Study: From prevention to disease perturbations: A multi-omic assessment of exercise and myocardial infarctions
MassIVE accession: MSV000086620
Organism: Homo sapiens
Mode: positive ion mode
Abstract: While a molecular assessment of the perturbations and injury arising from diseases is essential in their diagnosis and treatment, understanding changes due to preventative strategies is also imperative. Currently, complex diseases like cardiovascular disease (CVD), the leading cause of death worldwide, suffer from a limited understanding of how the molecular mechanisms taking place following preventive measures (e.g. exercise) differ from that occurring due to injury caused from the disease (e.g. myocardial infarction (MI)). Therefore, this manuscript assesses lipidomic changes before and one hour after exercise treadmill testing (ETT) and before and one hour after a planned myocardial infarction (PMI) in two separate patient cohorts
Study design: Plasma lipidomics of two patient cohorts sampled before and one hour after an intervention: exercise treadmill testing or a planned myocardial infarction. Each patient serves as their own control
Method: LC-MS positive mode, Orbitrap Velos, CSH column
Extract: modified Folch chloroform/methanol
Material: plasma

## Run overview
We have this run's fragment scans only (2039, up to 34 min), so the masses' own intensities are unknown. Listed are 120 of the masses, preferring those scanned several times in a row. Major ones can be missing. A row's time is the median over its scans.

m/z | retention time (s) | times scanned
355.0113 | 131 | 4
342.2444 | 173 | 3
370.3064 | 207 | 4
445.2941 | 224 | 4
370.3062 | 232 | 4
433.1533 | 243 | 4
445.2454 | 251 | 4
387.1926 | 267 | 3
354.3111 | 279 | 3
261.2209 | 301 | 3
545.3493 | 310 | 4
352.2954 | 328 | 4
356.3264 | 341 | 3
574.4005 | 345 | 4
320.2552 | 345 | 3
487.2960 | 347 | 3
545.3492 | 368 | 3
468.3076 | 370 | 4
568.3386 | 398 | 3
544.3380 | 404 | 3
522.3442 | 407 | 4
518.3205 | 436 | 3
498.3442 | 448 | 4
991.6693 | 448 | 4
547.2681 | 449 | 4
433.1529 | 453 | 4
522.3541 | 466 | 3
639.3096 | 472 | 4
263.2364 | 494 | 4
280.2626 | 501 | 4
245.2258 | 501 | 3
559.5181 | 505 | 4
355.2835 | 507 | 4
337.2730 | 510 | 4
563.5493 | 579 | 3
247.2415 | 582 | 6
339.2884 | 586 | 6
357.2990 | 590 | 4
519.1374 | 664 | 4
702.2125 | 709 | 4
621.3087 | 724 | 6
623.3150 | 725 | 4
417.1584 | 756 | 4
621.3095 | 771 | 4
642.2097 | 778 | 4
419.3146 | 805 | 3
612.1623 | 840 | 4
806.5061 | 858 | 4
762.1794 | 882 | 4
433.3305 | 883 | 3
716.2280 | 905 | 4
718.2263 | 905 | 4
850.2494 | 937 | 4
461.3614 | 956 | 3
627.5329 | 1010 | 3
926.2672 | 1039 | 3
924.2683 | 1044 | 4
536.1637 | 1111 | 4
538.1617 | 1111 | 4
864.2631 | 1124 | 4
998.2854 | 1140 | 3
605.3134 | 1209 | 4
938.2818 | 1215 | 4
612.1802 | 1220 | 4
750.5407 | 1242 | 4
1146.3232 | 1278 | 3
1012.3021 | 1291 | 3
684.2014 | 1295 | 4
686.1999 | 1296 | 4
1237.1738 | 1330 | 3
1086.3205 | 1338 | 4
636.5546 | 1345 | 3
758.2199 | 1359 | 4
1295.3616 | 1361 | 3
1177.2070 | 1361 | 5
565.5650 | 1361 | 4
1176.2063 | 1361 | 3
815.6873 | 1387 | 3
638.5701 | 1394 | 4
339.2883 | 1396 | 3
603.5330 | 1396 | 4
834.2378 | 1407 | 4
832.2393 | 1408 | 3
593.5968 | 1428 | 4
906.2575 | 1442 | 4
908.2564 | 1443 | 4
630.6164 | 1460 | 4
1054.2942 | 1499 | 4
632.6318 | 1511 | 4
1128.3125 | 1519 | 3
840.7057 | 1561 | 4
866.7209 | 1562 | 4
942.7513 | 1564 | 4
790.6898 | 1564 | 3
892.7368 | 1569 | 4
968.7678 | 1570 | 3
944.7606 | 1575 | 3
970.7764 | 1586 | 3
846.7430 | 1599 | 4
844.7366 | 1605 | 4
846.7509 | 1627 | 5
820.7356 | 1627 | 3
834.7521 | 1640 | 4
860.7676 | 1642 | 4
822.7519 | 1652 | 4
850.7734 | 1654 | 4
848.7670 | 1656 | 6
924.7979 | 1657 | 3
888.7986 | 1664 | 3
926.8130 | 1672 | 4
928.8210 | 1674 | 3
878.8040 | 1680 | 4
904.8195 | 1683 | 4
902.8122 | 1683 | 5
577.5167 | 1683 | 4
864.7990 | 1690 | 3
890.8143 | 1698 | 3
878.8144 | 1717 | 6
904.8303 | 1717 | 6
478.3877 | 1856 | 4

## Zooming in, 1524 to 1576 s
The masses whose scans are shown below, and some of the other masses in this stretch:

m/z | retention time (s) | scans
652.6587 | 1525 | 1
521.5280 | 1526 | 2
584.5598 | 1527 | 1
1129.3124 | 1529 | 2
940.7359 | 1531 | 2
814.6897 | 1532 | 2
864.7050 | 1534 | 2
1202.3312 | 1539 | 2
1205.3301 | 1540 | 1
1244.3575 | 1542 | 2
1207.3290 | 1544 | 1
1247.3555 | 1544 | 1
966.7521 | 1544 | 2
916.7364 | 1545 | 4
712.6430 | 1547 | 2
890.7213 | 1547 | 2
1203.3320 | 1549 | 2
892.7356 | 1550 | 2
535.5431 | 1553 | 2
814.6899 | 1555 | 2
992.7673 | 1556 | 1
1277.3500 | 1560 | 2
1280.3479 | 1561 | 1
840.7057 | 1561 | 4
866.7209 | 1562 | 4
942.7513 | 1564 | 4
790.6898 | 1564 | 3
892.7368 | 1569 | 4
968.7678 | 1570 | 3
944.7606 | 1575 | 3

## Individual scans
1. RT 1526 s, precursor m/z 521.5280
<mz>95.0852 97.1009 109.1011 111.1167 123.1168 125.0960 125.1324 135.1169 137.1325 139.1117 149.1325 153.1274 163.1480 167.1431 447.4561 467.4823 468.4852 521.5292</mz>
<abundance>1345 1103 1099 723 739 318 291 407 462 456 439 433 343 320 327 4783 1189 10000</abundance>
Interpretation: Ranked ion formulas (unconfirmed): C35H69O2+ 0.88. If C35H69O2+: assigned product ions: 467.4823 C31H63O2+, 109.1011 C8H13+, 97.1009 C7H13+, 95.0852 C7H11+.

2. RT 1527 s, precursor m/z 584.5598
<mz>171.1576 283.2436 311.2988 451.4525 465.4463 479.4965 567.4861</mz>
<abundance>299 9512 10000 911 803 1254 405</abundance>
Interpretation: Tentative composition C36H74NO4+. Much of the strong signal is not assigned to this ion.

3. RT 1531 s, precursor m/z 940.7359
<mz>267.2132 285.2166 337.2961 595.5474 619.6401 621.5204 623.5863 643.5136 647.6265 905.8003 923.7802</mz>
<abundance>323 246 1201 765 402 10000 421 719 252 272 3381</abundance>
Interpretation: Tentative composition C61H98NO6+. A better scan would help confirm this.

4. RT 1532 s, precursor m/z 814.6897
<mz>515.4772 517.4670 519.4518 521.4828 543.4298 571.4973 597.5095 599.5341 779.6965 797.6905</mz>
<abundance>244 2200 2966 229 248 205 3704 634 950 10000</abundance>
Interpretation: Tentative composition C51H92NO6+. Estimated probability 0.76.

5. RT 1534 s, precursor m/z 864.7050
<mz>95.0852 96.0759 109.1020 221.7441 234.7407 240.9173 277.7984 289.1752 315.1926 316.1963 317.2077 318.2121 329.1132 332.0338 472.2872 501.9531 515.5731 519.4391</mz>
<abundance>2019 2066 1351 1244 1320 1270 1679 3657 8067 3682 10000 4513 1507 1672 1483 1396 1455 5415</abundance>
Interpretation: Fragments: 519.4391 C33H59O4+, 109.1020 C8H13+, 95.0852 C7H11+. Tentative composition C55H94NO6+.

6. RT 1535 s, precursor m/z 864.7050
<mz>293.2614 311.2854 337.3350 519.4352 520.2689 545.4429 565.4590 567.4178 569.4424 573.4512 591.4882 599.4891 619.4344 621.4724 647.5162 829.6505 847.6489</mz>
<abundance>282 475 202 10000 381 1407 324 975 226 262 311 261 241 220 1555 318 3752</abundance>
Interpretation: Ion formula C55H94NO6+; adduct and structure open. Much of the strong signal is not assigned to this ion.

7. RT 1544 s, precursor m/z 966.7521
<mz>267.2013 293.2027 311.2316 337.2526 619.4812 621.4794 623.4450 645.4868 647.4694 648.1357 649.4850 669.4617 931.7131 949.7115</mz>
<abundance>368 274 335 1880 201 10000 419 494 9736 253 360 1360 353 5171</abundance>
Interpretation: Assigned ions: 645.4868 C43H65O4+, 623.4450 C43H59O3+, 337.2526 C24H33O+. Ion formula C63H100NO6+; adduct and structure open.

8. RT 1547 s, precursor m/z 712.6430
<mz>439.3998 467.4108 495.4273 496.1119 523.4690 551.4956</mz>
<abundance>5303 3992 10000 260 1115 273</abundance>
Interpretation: Ion formula C43H86NO6+; adduct and structure open. Estimated probability 0.93. Likely class: Glycerolipids. A better scan would help confirm this.

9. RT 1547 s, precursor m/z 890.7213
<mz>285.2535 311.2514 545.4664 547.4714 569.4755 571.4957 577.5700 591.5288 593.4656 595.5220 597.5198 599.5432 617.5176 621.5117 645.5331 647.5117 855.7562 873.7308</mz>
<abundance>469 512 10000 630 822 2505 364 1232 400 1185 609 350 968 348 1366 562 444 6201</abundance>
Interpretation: Fragment formulas: 595.5220 C44H67+, 569.4755 C34H65O6+. Tentative composition C57H96NO6+. Estimated probability 0.80. Likely class: Glycerolipids.

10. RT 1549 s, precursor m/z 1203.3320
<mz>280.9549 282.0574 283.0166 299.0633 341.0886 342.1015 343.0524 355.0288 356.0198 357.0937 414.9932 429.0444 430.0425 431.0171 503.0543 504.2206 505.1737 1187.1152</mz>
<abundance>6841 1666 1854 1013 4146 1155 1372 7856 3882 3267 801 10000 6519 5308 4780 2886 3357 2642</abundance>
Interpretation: Reads as siloxane background ion. A better scan would help confirm this. Estimated probability 0.93.

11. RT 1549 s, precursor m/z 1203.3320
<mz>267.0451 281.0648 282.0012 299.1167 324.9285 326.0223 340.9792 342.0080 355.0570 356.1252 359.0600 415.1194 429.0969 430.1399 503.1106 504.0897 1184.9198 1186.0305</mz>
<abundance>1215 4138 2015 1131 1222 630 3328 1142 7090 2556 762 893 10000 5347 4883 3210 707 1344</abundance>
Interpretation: Reads as siloxane background ion. A better scan would help confirm this. Estimated probability 0.93.

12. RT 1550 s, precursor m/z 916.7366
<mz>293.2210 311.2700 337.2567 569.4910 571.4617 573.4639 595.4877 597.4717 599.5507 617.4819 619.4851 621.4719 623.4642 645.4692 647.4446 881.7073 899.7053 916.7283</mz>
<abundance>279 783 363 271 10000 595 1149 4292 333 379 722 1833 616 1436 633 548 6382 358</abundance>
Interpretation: Fragments: 623.4642 C40H63O5+, 595.4877 C43H63O+. Tentative composition C59H98NO6+.

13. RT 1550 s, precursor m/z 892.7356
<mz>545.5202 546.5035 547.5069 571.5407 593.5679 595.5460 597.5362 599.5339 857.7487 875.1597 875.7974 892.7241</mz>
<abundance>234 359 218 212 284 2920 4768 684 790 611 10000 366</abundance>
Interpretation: Tentative composition C57H98NO6+. Much of the strong signal is not assigned to this ion.

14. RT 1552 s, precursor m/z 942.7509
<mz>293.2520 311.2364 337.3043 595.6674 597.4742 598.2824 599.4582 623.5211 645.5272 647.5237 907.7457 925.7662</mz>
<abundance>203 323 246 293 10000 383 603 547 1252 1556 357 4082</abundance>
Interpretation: Tentative composition C61H100NO6+. Estimated probability 0.77.

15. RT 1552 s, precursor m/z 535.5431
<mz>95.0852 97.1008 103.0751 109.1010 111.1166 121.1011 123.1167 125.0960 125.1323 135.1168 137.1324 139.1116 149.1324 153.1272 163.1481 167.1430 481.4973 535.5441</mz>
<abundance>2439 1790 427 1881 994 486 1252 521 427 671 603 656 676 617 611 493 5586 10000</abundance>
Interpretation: Tentative composition C36H71O2+. A better scan would help confirm this. Estimated probability 0.84.

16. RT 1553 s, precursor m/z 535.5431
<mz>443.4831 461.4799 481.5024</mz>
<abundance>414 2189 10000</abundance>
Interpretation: Tentative composition C36H71O2+. A better scan would help confirm this.

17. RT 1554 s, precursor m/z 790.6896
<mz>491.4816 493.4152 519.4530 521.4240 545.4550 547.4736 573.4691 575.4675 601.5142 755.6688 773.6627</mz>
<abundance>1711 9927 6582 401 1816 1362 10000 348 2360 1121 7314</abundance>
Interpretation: Mass differences fit NH3 to 773.6627. Tentative composition C49H92NO6+. A better scan would help confirm this.

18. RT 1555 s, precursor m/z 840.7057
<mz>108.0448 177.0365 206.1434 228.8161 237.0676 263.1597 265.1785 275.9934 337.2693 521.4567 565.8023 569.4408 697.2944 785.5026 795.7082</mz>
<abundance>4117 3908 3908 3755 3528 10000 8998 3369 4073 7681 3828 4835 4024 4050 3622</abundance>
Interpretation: Tentative composition C53H94NO6+.

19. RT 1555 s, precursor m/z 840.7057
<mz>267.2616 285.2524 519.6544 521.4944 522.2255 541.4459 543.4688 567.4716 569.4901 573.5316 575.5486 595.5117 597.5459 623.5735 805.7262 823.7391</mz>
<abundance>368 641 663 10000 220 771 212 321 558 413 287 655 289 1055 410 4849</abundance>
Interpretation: Assigned product ions: 623.5735 C43H75O2+, 541.4459 C32H61O6+. Tentative composition C53H94NO6+. Estimated probability 0.78. Likely class: Glycerolipids.

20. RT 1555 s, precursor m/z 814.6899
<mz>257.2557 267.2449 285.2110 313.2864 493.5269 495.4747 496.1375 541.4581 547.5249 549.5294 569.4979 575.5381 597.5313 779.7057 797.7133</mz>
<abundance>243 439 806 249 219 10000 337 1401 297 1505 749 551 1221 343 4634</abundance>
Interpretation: Tentative composition C51H92NO6+.

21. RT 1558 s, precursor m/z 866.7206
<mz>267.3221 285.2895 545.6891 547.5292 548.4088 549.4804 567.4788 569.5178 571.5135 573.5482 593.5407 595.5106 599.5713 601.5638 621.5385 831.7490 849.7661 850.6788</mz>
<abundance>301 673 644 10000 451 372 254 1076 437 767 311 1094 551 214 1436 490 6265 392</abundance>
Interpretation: Tentative composition C55H96NO6+. A better scan would help confirm this.

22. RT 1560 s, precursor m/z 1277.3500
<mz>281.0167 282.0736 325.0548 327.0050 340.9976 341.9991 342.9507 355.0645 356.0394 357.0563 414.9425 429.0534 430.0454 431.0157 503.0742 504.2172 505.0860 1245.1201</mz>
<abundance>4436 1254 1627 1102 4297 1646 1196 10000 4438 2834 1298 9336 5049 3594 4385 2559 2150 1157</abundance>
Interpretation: Reads as siloxane background ion. A better scan would help confirm this. Estimated probability 0.93.

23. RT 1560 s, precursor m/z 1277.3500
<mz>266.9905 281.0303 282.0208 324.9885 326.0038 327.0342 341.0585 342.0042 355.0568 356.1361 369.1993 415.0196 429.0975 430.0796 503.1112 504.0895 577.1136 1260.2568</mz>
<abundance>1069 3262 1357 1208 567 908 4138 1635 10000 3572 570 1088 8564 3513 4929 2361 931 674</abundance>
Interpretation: Reads as siloxane background ion. A better scan would help confirm this. Estimated probability 0.93.

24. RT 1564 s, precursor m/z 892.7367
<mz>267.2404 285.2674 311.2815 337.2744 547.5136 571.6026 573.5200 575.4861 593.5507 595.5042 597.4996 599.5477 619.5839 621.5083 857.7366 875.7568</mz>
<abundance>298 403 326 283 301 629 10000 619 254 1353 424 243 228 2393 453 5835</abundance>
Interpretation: Ion formula C57H98NO6+; adduct and structure open. A better scan would help confirm this.

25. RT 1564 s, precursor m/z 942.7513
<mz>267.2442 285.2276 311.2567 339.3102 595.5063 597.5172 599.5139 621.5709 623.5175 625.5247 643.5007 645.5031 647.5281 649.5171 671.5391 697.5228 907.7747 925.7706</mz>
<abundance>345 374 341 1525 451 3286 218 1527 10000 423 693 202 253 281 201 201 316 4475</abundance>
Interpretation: Fragments: 623.5175 C45H67O+, 595.5063 C40H67O3+. Tentative composition C61H100NO6+.

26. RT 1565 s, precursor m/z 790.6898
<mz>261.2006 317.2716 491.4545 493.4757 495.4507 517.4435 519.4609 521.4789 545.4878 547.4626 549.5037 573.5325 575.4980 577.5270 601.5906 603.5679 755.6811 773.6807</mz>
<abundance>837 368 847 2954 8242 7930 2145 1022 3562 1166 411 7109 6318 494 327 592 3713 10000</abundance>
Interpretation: Tentative composition C49H92NO6+.

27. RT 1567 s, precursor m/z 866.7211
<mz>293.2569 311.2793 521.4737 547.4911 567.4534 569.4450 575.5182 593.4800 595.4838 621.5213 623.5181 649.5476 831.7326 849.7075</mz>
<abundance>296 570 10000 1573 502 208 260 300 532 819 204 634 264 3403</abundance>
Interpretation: Assigned product ions: 621.5213 C42H69O3+, 547.4911 C32H67O6+. Tentative composition C55H96NO6+.

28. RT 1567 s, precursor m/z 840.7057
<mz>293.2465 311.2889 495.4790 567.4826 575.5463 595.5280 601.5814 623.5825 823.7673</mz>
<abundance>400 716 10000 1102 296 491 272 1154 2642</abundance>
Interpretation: Ion formula C53H94NO6+; adduct and structure open. Estimated probability 0.98. Likely class: Glycerolipids. A better scan would help confirm this.

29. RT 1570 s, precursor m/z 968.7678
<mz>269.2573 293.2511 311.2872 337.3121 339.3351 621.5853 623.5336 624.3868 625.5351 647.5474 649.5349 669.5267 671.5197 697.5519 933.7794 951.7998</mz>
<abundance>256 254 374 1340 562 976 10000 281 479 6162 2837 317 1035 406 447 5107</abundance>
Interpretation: Tentative composition C63H102NO6+. A better scan would help confirm this.

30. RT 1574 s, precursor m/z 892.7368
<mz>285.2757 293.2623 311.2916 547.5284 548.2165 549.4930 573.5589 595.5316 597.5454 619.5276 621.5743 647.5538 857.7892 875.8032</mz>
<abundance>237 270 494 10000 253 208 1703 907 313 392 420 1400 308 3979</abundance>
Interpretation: Ion formula C57H98NO6+; adduct and structure open. A better scan would help confirm this.

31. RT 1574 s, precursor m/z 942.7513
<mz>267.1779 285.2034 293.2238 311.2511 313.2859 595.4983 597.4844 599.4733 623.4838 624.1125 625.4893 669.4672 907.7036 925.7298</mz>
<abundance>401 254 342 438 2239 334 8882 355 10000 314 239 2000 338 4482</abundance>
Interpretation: Tentative composition C61H100NO6+.

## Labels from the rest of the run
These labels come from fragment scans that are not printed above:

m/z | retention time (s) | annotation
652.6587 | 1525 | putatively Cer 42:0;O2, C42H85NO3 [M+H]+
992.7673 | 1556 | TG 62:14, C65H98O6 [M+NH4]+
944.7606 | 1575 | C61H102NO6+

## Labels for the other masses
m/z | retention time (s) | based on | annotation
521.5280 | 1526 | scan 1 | unassigned
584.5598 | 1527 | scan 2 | tentatively C36H74NO4+ (the spectrum may be mixed)
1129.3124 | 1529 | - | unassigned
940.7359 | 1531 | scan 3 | tentatively C61H98NO6+
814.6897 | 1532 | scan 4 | tentatively C51H92NO6+
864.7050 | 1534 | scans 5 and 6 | tentatively C55H94NO6+
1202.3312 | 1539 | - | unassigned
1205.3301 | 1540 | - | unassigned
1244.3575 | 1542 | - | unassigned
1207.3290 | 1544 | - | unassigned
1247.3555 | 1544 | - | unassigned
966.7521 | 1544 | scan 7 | probably C63H100NO6+
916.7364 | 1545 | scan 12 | tentatively C59H98NO6+
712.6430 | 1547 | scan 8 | probably C43H86NO6+
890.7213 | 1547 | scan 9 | tentatively C57H96NO6+
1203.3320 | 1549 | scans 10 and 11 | probably a siloxane background ion
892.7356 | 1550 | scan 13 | tentatively C57H98NO6+ (the spectrum may be mixed)
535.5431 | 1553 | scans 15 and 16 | tentatively C36H71O2+
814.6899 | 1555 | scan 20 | tentatively C51H92NO6+
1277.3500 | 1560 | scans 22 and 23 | probably a siloxane background ion
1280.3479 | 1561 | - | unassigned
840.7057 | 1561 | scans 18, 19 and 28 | tentatively C53H94NO6+
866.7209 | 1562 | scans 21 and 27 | tentatively C55H96NO6+
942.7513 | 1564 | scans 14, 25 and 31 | tentatively C61H100NO6+
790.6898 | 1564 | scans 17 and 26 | tentatively C49H92NO6+
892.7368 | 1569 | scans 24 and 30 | probably C57H98NO6+
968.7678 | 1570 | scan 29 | tentatively C63H102NO6+